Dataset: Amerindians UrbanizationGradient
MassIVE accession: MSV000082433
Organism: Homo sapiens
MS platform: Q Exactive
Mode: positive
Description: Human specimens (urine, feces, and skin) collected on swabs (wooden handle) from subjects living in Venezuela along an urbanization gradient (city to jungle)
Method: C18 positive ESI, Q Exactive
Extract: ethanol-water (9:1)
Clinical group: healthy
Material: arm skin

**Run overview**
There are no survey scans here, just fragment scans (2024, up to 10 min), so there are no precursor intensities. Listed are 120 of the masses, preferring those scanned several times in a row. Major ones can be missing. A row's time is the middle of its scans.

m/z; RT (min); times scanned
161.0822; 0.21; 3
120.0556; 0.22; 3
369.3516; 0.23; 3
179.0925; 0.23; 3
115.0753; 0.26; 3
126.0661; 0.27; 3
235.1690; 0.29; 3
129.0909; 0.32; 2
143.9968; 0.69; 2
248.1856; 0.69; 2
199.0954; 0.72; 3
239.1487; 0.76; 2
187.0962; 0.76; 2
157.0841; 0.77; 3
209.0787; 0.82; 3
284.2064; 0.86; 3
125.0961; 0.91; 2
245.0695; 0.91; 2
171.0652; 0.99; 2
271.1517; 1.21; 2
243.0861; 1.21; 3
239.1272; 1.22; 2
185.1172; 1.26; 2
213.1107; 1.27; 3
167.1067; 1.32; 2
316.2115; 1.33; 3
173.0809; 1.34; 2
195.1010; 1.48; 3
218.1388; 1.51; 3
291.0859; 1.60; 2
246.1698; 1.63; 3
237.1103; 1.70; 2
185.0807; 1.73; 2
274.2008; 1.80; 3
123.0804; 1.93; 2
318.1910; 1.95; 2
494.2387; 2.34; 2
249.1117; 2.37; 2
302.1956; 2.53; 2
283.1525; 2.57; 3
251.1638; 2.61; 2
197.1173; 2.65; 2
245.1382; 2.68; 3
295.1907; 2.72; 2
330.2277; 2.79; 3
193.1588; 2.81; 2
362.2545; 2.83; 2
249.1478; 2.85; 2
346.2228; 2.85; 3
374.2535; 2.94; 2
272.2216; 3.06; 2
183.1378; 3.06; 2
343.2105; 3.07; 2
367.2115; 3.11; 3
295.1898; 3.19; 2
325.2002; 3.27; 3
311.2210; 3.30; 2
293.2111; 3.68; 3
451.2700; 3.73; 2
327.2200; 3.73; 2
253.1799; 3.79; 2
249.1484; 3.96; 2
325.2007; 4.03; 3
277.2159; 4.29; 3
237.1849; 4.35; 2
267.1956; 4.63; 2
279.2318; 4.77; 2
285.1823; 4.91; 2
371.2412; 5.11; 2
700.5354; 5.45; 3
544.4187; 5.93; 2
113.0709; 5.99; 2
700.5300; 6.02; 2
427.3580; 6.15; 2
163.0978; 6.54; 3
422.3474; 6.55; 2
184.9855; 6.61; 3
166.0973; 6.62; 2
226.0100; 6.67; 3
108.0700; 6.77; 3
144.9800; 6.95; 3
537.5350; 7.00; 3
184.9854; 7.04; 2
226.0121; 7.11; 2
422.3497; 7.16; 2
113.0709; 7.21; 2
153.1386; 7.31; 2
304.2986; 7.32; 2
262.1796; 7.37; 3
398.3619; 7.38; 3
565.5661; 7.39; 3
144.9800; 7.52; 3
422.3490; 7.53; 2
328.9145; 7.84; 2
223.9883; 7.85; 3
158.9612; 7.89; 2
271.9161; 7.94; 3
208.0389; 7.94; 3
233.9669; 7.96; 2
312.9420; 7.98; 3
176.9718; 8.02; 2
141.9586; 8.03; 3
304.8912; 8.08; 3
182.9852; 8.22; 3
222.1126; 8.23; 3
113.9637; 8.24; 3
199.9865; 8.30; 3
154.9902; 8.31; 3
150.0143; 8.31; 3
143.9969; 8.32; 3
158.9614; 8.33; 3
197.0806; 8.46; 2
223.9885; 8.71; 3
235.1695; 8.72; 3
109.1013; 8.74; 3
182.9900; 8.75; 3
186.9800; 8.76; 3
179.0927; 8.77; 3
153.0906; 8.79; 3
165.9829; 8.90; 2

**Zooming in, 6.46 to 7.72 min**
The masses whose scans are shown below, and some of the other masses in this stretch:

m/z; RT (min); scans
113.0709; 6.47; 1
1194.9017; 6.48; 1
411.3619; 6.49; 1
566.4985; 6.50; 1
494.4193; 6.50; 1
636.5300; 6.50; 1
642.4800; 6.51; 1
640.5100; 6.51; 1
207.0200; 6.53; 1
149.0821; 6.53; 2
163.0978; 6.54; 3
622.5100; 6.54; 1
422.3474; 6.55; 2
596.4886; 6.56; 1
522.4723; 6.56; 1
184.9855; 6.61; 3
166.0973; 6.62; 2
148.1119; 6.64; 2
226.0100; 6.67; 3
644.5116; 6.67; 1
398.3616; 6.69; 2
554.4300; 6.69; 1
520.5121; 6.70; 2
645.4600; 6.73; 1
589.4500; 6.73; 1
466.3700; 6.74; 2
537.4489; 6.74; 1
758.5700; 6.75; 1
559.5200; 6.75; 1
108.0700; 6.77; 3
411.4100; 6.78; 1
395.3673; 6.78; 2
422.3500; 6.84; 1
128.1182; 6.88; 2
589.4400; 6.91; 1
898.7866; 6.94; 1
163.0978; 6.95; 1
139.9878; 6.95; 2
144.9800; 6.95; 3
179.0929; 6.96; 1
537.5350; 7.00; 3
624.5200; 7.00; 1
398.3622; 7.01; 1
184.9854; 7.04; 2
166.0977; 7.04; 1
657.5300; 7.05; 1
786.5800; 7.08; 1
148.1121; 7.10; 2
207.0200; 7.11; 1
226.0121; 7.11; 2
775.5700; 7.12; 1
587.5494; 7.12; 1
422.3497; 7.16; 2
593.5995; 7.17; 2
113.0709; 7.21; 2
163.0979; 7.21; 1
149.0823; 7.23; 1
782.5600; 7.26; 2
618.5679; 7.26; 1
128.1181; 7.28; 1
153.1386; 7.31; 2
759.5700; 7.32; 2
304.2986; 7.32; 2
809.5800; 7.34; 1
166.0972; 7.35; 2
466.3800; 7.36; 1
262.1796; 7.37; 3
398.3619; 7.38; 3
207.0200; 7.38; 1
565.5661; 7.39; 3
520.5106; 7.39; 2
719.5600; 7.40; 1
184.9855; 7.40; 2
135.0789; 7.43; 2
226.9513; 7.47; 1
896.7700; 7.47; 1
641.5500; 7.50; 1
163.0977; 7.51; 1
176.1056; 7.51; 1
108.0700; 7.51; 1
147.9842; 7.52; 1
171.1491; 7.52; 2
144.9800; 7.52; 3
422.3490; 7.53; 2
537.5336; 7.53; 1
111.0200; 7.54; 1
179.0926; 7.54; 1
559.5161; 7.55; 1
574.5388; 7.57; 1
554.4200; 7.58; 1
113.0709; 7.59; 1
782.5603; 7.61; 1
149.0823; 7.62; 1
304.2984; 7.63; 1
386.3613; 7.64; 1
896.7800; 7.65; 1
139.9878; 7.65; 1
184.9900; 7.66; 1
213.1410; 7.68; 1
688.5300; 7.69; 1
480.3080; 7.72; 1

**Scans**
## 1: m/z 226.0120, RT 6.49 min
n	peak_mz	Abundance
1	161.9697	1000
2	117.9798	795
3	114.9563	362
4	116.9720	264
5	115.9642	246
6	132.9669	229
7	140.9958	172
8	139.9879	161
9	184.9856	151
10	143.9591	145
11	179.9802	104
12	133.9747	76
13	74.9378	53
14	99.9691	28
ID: Reads as inorganic or metal-containing ion. (p = 0.80)

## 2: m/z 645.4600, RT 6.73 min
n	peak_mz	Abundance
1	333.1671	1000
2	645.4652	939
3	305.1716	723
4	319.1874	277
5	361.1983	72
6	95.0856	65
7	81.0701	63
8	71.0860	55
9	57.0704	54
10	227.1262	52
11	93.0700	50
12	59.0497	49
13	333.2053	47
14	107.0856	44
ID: Fragments with one fitting formula: 95.0856 C7H11+, 93.0700 C7H9+, 81.0701 C6H9+, 71.0860 C5H11+, 57.0704 C4H9+. No confident formula. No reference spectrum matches.

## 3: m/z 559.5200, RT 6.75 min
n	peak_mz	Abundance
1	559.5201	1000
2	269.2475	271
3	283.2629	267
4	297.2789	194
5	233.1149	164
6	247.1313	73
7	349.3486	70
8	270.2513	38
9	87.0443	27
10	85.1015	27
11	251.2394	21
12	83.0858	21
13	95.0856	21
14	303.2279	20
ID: Best ion formula, uncertain: C36H67N2O2+. (p = 0.51).
Peak formulas, by exact mass:
- 83.0858: C6H11+
- 85.1015: C6H13+
- 87.0443: C4H7O2+
- 95.0856: C7H11+
- 269.2475: C17H33O2+
- 283.2629: C18H35O2+
- 297.2789: C19H37O2+
- 349.3486: C24H45O+
- 559.5201: C36H67N2O2+ precursor

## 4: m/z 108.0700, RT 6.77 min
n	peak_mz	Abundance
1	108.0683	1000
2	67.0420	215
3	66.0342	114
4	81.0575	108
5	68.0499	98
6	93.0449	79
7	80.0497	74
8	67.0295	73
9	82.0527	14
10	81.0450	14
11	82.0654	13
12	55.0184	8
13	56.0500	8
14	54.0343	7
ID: Fragments with one fitting formula: 93.0449 C5H5N2+, 81.0450 C4H5N2+, 80.0497 C5H6N+, 68.0499 C4H6N+, 67.0295 C3H3N2+, 66.0342 C4H4N+. No confident formula. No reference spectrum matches.

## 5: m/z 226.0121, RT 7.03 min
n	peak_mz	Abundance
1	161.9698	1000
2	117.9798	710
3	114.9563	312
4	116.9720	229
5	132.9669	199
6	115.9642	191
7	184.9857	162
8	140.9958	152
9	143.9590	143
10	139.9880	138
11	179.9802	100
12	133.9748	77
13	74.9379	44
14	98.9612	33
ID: Reads as inorganic or metal-containing ion. (p = 0.80)

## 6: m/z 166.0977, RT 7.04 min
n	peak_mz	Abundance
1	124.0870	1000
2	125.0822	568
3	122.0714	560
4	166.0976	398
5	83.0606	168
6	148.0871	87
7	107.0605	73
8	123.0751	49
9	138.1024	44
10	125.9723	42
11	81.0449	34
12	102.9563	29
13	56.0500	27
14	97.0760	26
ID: Likely formula C8H11N3O ([M+H]+, ion C8H12N3O+). (p = 0.88).
Peak formulas, by exact mass:
- 83.0606: C4H7N2+ (loss of C4H5NO)
- 107.0605: C6H7N2+ (loss of C2H5NO)
- 122.0714: C6H8N3+ (loss of C2H4O)
- 124.0870: C6H10N3+ (loss of C2H2O)
- 138.1024: C7H12N3+ (loss of CO)
- 148.0871: C8H10N3+ (loss of H2O)
- 166.0976: C8H12N3O+ precursor
Possible structures for C8H11N3O [M+H]+ (probability):
- N-[(2-methylpyrimidin-4-yl)methyl]acetamide, CC(=O)NCc1ccnc(C)n1 (0.05)
- CC(=O)Cc1cnc(C)nc1N (in silico) (0.05)
- Cc1ncc(CCC=O)c(N)n1 (in silico) (0.03)
- not listed (0.87)

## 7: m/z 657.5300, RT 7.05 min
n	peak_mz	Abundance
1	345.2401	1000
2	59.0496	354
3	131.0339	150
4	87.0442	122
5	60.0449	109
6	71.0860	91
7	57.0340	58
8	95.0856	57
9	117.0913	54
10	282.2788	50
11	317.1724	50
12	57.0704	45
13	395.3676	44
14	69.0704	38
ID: Fragments with one fitting formula: 95.0856 C7H11+, 87.0442 C4H7O2+, 71.0860 C5H11+, 60.0449 C2H6NO+, 59.0496 C3H7O+, 57.0340 C3H5O+. No confident formula. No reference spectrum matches.

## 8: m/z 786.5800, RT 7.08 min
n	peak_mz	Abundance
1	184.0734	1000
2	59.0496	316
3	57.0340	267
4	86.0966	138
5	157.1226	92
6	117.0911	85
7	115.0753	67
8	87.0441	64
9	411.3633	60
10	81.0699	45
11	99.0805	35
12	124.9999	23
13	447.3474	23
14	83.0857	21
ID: Fragments with one fitting formula: 87.0441 C4H7O2+, 86.0966 C5H12N+, 59.0496 C3H7O+, 57.0340 C3H5O+. No confident formula. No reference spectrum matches.

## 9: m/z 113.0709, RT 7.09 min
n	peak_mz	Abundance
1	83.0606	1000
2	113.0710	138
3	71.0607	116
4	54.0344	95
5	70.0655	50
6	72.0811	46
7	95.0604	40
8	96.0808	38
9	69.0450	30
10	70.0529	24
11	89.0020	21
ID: Likely formula C5H8N2O ([M+H]+, ion C5H9N2O+). (p = 0.76).
Peak formulas, by exact mass:
- 54.0344: C3H4N+ (loss of C2H5NO)
- 70.0655: C4H8N+ (loss of HNCO)
- 71.0607: C3H7N2+ (loss of C2H2O)
- 83.0606: C4H7N2+ (loss of CH2O)
- 95.0604: C5H7N2+ (loss of H2O)
- 113.0710: C5H9N2O+ precursor

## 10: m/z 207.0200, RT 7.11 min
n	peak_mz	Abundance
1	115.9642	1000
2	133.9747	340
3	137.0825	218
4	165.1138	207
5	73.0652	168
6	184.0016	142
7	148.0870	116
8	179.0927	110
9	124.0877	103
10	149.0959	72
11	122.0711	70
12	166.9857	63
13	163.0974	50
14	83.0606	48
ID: No confident formula. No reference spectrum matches.

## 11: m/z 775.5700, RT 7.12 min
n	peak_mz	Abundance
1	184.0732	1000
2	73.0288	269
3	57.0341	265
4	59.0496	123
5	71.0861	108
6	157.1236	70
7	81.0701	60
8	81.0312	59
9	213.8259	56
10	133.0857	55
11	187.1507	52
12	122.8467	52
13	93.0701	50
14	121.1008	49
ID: Fragments with one fitting formula: 93.0701 C7H9+, 81.0701 C6H9+, 73.0288 C3H5O2+, 71.0861 C5H11+, 59.0496 C3H7O+, 57.0341 C3H5O+. No confident formula. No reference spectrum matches.

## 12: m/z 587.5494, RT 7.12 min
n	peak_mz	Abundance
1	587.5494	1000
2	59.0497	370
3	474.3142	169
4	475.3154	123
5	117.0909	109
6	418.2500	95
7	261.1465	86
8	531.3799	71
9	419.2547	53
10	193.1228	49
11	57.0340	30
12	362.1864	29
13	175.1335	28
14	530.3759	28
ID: Best ion formula, uncertain: C36H72N2NaO2+. This ion alone may not settle the call.

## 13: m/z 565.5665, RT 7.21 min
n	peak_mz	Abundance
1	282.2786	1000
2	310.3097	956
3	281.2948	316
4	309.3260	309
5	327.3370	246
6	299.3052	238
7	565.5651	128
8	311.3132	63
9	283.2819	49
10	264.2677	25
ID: [M+H]+ of C36H72N2O2; probably N-[2-(hexadecanoylamino)ethyl]octadecanamide, CCCCCCCCCCCCCCCCCC(=O)NCCNC(=O)CCCCCCCCCCCCCCC or a near isomer. (p = 0.73). Likely class: Fatty Acyls.
Peak formulas, by exact mass:
- 281.2948: C18H37N2+
- 282.2786: C18H36NO+
- 299.3052: C18H39N2O+
- 309.3260: C20H41N2+
- 310.3097: C20H40NO+
- 327.3370: C20H43N2O+
- 565.5651: C36H73N2O2+ precursor

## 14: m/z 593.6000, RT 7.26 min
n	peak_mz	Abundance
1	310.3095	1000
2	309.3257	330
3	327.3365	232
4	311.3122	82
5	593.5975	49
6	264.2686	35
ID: [M+H]+ of C38H76N2O2; probably CCCCCCCCCCCCCCCCCC(=O)NCCNC(=O)CCCCCCCCCCCCCCCCC or a near isomer. (p = 0.75).
Peak formulas, by exact mass:
- 309.3257: C20H41N2+
- 310.3095: C20H40NO+
- 327.3365: C20H43N2O+
- 593.5975: C38H77N2O2+ precursor

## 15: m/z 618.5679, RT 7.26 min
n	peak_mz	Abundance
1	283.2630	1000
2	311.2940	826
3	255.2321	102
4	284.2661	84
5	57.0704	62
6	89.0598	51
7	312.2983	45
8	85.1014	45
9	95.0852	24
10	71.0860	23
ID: Best ion formula, uncertain: C36H76NO6+. This scan alone may not settle the call. (p = 0.71).
Peak formulas, by exact mass:
- 57.0704: C4H9+
- 85.1014: C6H13+
- 255.2321: C16H31O2+
- 283.2630: C18H35O2+
- 311.2940: C20H39O2+
Possible structures for C36H72O6 [M+NH4]+ (probability):
- 2-[2-[2-(2-dodecoxyethoxy)ethoxy]ethoxy]ethyl hexadecanoate, CCCCCCCCCCCCCCCC(=O)OCCOCCOCCOCCOCCCCCCCCCCCC (0.16)
- CCCCCCCCCCCCCCCCCCCCCCCCCCCC(=O)OCCOCCOCCOCCO (in silico) (0.06)
- not listed (0.78)

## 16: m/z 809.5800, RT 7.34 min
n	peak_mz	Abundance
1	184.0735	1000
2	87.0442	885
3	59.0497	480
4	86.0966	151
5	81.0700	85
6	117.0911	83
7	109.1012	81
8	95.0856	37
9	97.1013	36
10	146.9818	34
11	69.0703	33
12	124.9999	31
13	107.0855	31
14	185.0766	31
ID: Fragments with one fitting formula: 109.1012 C8H13+, 87.0442 C4H7O2+, 86.0966 C5H12N+, 81.0700 C6H9+, 59.0497 C3H7O+. No confident formula. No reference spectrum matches.

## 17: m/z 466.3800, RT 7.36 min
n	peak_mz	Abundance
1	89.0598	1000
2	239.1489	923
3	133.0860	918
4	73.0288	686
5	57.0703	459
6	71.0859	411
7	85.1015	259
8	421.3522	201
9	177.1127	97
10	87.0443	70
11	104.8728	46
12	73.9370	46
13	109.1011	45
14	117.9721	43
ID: Fragments with one fitting formula: 89.0598 C4H9O2+, 87.0443 C4H7O2+, 85.1015 C6H13+, 73.0288 C3H5O2+, 71.0859 C5H11+, 57.0703 C4H9+. Often a marker: 89.0598 (polyethylene glycol unit); isomers are possible. No confident formula. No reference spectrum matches.

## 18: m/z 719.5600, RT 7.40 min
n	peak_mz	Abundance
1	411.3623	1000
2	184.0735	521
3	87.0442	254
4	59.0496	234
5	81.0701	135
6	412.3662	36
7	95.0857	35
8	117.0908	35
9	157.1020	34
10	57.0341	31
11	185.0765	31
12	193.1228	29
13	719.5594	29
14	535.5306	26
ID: Fragments with one fitting formula: 87.0442 C4H7O2+, 81.0701 C6H9+, 59.0496 C3H7O+. Tentative formulas, best first: C47H75O5+, score 0.33. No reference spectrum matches.

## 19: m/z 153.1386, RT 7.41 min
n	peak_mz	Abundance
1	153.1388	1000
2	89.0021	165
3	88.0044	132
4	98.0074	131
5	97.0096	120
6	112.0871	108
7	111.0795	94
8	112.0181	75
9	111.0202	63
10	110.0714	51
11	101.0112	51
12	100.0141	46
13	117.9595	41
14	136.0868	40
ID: The ion is C9H17N2+. This scan alone may not settle the call.

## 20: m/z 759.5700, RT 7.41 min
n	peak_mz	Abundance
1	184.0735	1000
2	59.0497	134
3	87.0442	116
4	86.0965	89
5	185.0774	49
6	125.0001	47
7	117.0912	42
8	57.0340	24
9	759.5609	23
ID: Fragments with one fitting formula: 87.0442 C4H7O2+, 86.0965 C5H12N+, 59.0497 C3H7O+. No confident formula. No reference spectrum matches.

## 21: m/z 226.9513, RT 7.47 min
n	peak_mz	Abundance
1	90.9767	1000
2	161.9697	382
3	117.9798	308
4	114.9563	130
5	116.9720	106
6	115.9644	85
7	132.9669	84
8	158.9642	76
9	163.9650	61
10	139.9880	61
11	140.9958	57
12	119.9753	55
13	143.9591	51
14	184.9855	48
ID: Reads as salt cluster ion. (p = 0.80)

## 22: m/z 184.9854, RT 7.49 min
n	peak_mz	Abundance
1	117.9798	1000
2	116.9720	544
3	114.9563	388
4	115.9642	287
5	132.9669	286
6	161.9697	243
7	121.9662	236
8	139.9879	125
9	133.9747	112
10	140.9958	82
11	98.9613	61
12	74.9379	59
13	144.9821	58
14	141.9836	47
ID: Reads as inorganic or metal-containing ion. (p = 0.80)

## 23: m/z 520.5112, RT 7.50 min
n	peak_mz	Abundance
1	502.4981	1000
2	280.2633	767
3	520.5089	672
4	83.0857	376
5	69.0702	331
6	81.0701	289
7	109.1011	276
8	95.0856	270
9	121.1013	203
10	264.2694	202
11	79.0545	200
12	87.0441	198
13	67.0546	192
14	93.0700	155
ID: Likely formula C34H67NO3 ([M+H-H2O]+, ion C34H66NO2+). (p = 0.72).
Peak formulas, by exact mass:
- 67.0546: C5H7+
- 69.0702: C5H9+
- 79.0545: C6H7+
- 81.0701: C6H9+
- 83.0857: C6H11+
- 87.0441: C4H7O2+
- 93.0700: C7H9+
- 95.0856: C7H11+
- 109.1011: C8H13+
- 264.2694: C18H34N+
- 280.2633: C18H34NO+
- 502.4981: C34H64NO+ (loss of H2O)
- 520.5089: C34H66NO2+ precursor

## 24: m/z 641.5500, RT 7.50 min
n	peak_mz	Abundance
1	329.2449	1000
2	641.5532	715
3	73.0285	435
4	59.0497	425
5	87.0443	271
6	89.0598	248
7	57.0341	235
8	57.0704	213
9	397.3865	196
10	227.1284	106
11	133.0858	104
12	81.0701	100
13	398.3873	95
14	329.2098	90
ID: [M+Na]+ of C40H74O4; a weak lead is 10-icosanoyloxyicosa-11,14-dienoic acid, CCCCCC=CCC=CC(CCCCCCCCC(=O)O)OC(=O)CCCCCCCCCCCCCCCCCCC or something close to it. (p = 0.51).
Peak formulas, by exact mass:
- 57.0341: C3H5O+
- 57.0704: C4H9+
- 59.0497: C3H7O+
- 73.0285: C3H5O2+
- 81.0701: C6H9+
- 87.0443: C4H7O2+
- 227.1284: C12H19O4+
- 329.2449: C20H34NaO2+
- 641.5532: C40H74NaO4+ precursor

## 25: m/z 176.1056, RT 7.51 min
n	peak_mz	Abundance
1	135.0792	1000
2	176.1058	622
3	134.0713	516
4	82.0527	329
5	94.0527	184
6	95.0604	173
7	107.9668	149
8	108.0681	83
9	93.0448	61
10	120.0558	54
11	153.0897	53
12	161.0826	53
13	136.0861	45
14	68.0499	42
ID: No confident formula. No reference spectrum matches.

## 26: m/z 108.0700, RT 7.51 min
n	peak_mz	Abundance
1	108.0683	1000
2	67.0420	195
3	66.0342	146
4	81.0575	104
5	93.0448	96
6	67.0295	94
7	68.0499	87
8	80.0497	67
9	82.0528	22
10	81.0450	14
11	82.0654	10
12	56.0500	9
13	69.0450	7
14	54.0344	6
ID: Fragments with one fitting formula: 93.0448 C5H5N2+, 81.0450 C4H5N2+, 80.0497 C5H6N+, 68.0499 C4H6N+, 67.0295 C3H3N2+, 66.0342 C4H4N+. No confident formula. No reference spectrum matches.

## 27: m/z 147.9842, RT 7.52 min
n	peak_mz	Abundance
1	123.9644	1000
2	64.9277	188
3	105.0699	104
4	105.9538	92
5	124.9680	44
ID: Reads as inorganic or metal-containing ion. (p = 0.80)

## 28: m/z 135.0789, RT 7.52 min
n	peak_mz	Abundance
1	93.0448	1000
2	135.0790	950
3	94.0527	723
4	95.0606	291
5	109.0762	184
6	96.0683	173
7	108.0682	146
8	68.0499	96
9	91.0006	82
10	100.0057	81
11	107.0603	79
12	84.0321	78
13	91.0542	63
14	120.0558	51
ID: Losses from the precursor: HCN to 108.0682. Fragments with one fitting formula: 107.0603 C6H7N2+, 95.0606 C5H7N2+, 93.0448 C5H5N2+, 91.0542 C7H7+, 68.0499 C4H6N+. No confident formula. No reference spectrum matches.

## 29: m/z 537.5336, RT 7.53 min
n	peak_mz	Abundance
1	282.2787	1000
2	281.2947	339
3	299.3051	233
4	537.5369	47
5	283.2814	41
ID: [M+H]+ of C34H68N2O2; probably N-[2-(hexadecanoylamino)ethyl]hexadecanamide, CCCCCCCCCCCCCCCC(=O)NCCNC(=O)CCCCCCCCCCCCCCC or a near isomer. (p = 0.72).
Peak formulas, by exact mass:
- 281.2947: C18H37N2+
- 282.2787: C18H36NO+
- 299.3051: C18H39N2O+
- 537.5369: C34H69N2O2+ precursor

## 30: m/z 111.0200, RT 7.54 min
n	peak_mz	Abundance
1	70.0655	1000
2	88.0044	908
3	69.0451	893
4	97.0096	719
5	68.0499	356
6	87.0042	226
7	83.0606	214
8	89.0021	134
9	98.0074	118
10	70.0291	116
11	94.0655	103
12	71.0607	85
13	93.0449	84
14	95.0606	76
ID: No confident formula. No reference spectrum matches.

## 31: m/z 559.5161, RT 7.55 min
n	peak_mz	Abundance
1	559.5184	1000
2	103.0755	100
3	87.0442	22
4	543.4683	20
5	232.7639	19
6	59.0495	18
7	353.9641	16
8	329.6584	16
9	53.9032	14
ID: Elutes with scan 29, and the two masses fit one molecule, C34H68N2O2, as [M+H]+ there and [M+Na]+ here. [M+Na]+ of C34H68N2O2; a weak lead is N-[2-(hexadecanoylamino)ethyl]hexadecanamide, CCCCCCCCCCCCCCCC(=O)NCCNC(=O)CCCCCCCCCCCCCCC or something close to it. This ion alone may not settle the call. (p = 0.68).
Peak formulas, by exact mass:
- 59.0495: C3H7O+
- 87.0442: C4H7O2+
- 103.0755: C5H11O2+
- 559.5184: C34H68N2NaO2+ precursor

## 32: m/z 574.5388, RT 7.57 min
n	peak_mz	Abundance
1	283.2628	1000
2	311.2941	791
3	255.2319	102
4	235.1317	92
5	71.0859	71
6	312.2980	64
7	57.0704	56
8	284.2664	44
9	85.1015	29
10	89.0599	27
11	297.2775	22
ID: Tentative formulas, best first: C34H72NO5+, score 0.58. Top candidate: [M+NH4]+ of C34H68O5. Assuming C34H72NO5+: fragments: 311.2941 C20H39O2+, 283.2628 C18H35O2+, 255.2319 C16H31O2+, 71.0859 C5H11+, 57.0704 C4H9+. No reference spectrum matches.

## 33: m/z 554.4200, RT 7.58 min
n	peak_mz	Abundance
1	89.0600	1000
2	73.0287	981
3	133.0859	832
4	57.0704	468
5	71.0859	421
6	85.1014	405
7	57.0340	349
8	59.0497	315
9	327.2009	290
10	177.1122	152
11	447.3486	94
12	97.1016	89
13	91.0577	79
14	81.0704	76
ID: Fragments with one fitting formula: 97.1016 C7H13+, 89.0600 C4H9O2+, 85.1014 C6H13+, 81.0704 C6H9+, 73.0287 C3H5O2+, 71.0859 C5H11+, 59.0497 C3H7O+, 57.0704 C4H9+, 57.0340 C3H5O+. Often a marker: 89.0600 (polyethylene glycol unit); isomers are possible. No confident formula. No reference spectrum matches.

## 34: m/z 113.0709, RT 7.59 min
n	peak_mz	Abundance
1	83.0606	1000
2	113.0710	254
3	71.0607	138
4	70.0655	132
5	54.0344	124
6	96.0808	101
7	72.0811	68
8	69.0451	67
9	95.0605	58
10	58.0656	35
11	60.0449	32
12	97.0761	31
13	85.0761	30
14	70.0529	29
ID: Likely formula C5H8N2O ([M+H]+, ion C5H9N2O+). (p = 0.78).
Peak formulas, by exact mass:
- 54.0344: C3H4N+ (loss of C2H5NO)
- 69.0451: C3H5N2+ (loss of C2H4O)
- 70.0655: C4H8N+ (loss of HNCO)
- 71.0607: C3H7N2+ (loss of C2H2O)
- 83.0606: C4H7N2+ (loss of CH2O)
- 95.0605: C5H7N2+ (loss of H2O)
- 113.0710: C5H9N2O+ precursor

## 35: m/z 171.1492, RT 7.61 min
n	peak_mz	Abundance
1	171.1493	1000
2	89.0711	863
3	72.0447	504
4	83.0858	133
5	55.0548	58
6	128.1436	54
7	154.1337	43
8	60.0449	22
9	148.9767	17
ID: Likely formula C9H18N2O ([M+H]+, ion C9H19N2O+). (p = 0.89).
Peak formulas, by exact mass:
- 55.0548: C4H7+ (loss of C5H12N2O)
- 72.0447: C3H6NO+ (loss of C6H13N)
- 83.0858: C6H11+ (loss of C3H8N2O)
- 89.0711: C3H9N2O+ (loss of C6H10)
- 128.1436: C8H18N+ (loss of HNCO)
- 171.1493: C9H19N2O+ precursor
Possible structures for C9H18N2O [M+H]+ (probability):
- 3-Cyclohexyl-1,1-dimethylurea, CN(C)C(=O)NC1CCCCC1 (0.28)
- not listed (0.72)

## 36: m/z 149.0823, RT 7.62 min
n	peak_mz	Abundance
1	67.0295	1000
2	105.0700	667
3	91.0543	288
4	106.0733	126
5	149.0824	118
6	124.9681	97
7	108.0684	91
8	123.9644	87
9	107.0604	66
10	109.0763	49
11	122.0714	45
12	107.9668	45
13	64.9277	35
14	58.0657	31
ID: The ion is C7H9N4+.

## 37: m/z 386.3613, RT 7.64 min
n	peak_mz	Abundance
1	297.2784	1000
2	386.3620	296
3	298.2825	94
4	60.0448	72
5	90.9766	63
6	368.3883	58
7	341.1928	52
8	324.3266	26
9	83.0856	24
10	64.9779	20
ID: The ion is C23H48NO3+. (p = 0.91).
Peak formulas, by exact mass:
- 60.0448: C2H6NO+
- 297.2784: C19H37O2+ (loss of C4H11NO)
- 386.3620: C23H48NO3+ precursor

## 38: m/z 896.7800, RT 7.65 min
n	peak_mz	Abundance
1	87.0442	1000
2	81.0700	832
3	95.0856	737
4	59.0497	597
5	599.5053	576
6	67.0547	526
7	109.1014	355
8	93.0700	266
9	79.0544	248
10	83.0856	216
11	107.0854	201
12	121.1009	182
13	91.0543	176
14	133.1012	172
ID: Fragments with one fitting formula: 109.1014 C8H13+, 107.0854 C8H11+, 95.0856 C7H11+, 93.0700 C7H9+, 91.0543 C7H7+, 87.0442 C4H7O2+, 83.0856 C6H11+, 81.0700 C6H9+, 79.0544 C6H7+, 67.0547 C5H7+, 59.0497 C3H7O+. Often a marker: 91.0543 (benzyl or tropylium); isomers are possible. No confident formula. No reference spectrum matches.

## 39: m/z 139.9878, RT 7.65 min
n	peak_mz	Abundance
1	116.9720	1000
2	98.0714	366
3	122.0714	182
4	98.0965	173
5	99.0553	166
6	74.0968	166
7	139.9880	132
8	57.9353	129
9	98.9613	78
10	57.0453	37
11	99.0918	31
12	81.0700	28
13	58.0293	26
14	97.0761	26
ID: Reads as nickel adduct ion (NiC4H6N2+). (p = 0.60)

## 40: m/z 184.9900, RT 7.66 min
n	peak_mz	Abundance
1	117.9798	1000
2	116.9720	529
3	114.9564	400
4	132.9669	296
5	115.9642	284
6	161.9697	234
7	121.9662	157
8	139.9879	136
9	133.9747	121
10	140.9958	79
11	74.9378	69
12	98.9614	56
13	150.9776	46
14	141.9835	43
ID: Reads as inorganic or metal-containing ion. (p = 0.80)

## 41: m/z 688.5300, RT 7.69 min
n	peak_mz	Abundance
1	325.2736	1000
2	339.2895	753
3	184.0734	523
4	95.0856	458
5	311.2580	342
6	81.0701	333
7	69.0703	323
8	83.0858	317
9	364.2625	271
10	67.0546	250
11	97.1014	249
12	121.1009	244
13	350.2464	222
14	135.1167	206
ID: Level 3: PC O-30:2 | C38H74NO7P | [M+H]+.
Peak formulas, by exact mass:
- 67.0546: C5H7+
- 69.0703: C5H9+
- 81.0701: C6H9+
- 83.0858: C6H11+
- 95.0856: C7H11+
- 97.1014: C7H13+
- 135.1167: C10H15+
- 184.0734: C5H15NO4P+
- 311.2580: C19H35O3+
- 325.2736: C20H37O3+
- 339.2895: C21H39O3+

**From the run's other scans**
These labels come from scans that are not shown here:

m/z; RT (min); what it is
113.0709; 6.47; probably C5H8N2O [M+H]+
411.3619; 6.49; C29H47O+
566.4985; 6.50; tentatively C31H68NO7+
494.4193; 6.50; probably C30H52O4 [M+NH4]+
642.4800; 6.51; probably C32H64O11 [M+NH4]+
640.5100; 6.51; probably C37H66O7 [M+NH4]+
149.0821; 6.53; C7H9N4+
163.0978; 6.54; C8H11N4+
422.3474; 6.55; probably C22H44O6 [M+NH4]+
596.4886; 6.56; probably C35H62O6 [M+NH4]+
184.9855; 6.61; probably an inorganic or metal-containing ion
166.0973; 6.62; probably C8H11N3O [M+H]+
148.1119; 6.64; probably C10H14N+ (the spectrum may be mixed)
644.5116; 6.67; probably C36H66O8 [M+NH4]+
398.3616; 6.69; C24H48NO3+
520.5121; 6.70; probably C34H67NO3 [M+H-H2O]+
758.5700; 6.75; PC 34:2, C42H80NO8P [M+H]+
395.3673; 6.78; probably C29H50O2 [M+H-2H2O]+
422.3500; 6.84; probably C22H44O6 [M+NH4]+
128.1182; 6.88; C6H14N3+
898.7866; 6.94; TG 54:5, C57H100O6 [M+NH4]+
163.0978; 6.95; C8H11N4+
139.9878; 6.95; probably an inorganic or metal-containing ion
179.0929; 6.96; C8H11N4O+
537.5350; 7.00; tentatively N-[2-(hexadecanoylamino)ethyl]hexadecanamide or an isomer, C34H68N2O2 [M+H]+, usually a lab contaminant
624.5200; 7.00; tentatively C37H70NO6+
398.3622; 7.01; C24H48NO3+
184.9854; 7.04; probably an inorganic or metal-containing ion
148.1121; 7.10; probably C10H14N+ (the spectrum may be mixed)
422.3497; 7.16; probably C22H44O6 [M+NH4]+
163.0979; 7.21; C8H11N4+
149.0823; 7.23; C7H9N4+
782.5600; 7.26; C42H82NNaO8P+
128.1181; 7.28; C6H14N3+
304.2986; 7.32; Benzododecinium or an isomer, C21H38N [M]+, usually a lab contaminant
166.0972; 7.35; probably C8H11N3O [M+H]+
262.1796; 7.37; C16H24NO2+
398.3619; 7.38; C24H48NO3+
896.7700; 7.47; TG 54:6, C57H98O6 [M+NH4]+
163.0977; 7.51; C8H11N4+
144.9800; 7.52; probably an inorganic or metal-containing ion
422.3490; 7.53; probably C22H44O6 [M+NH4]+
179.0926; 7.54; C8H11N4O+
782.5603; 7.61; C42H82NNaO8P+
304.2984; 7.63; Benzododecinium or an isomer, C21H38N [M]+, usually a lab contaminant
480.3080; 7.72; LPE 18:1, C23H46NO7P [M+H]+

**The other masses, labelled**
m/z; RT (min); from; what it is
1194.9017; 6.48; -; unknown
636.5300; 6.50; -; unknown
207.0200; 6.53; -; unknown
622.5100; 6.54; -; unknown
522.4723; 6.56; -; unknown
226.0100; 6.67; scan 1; probably an inorganic or metal-containing ion
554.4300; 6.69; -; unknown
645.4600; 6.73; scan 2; unknown
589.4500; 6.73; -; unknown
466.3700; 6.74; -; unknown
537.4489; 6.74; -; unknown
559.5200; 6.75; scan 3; tentatively C36H67N2O2+
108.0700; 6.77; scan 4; unknown
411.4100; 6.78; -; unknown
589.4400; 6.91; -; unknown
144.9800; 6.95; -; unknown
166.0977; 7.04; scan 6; probably C8H11N3O [M+H]+
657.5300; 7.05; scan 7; unknown
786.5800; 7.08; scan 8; unknown
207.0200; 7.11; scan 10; unknown
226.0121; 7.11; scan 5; probably an inorganic or metal-containing ion
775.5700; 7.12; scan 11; unknown
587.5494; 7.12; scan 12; tentatively C36H72N2NaO2+
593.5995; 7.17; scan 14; likely CCCCCCCCCCCCCCCCCC(=O)NCCNC(=O)CCCCCCCCCCCCCCCCC or an isomer, C38H76N2O2 [M+H]+, usually a lab contaminant
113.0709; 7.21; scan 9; probably C5H8N2O [M+H]+
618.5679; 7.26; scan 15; tentatively C36H76NO6+
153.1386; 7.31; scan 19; probably C9H17N2+
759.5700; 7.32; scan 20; unknown
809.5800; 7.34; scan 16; unknown
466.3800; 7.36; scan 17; unknown
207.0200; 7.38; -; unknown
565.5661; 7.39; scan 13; likely N-[2-(hexadecanoylamino)ethyl]octadecanamide or an isomer, C36H72N2O2 [M+H]+, usually a lab contaminant
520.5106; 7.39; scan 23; probably C34H67NO3 [M+H-H2O]+
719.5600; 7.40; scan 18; unknown
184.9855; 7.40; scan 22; probably an inorganic or metal-containing ion
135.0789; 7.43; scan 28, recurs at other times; unknown (perhaps background, or a peak's tail)
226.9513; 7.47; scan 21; probably a salt cluster ion
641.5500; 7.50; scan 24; tentatively 10-icosanoyloxyicosa-11,14-dienoic acid or an isomer, C40H74O4 [M+Na]+
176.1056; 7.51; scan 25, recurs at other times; unknown (perhaps background, or a peak's tail)
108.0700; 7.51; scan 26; unknown
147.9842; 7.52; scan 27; probably an inorganic or metal-containing ion
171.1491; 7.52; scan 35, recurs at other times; probably C9H18N2O [M+H]+ (perhaps background, or a peak's tail)
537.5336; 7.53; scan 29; likely N-[2-(hexadecanoylamino)ethyl]hexadecanamide or an isomer, C34H68N2O2 [M+H]+, usually a lab contaminant
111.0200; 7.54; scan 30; unknown
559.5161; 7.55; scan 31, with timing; probably [M+Na]+ of the molecule that gives 537.5336 (likely N-[2-(hexadecanoylamino)ethyl]hexadecanamide or an isomer), usually a lab contaminant
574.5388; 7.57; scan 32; unknown
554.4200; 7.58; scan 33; unknown
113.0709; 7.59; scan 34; probably C5H8N2O [M+H]+
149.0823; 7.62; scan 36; probably C7H9N4+
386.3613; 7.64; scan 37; C23H48NO3+
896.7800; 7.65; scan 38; unknown
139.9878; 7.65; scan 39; probably a nickel adduct ion
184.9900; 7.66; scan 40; probably an inorganic or metal-containing ion
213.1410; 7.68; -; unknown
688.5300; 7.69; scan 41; PC O-30:2, C38H74NO7P [M+H]+

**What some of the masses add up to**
- At 7.53 min, 2 masses probably come from one molecule, likely N-[2-(hexadecanoylamino)ethyl]hexadecanamide or an isomer (C34H68N2O2), usually a lab contaminant: 537.5336 [M+H]+ and 559.5161 [M+Na]+.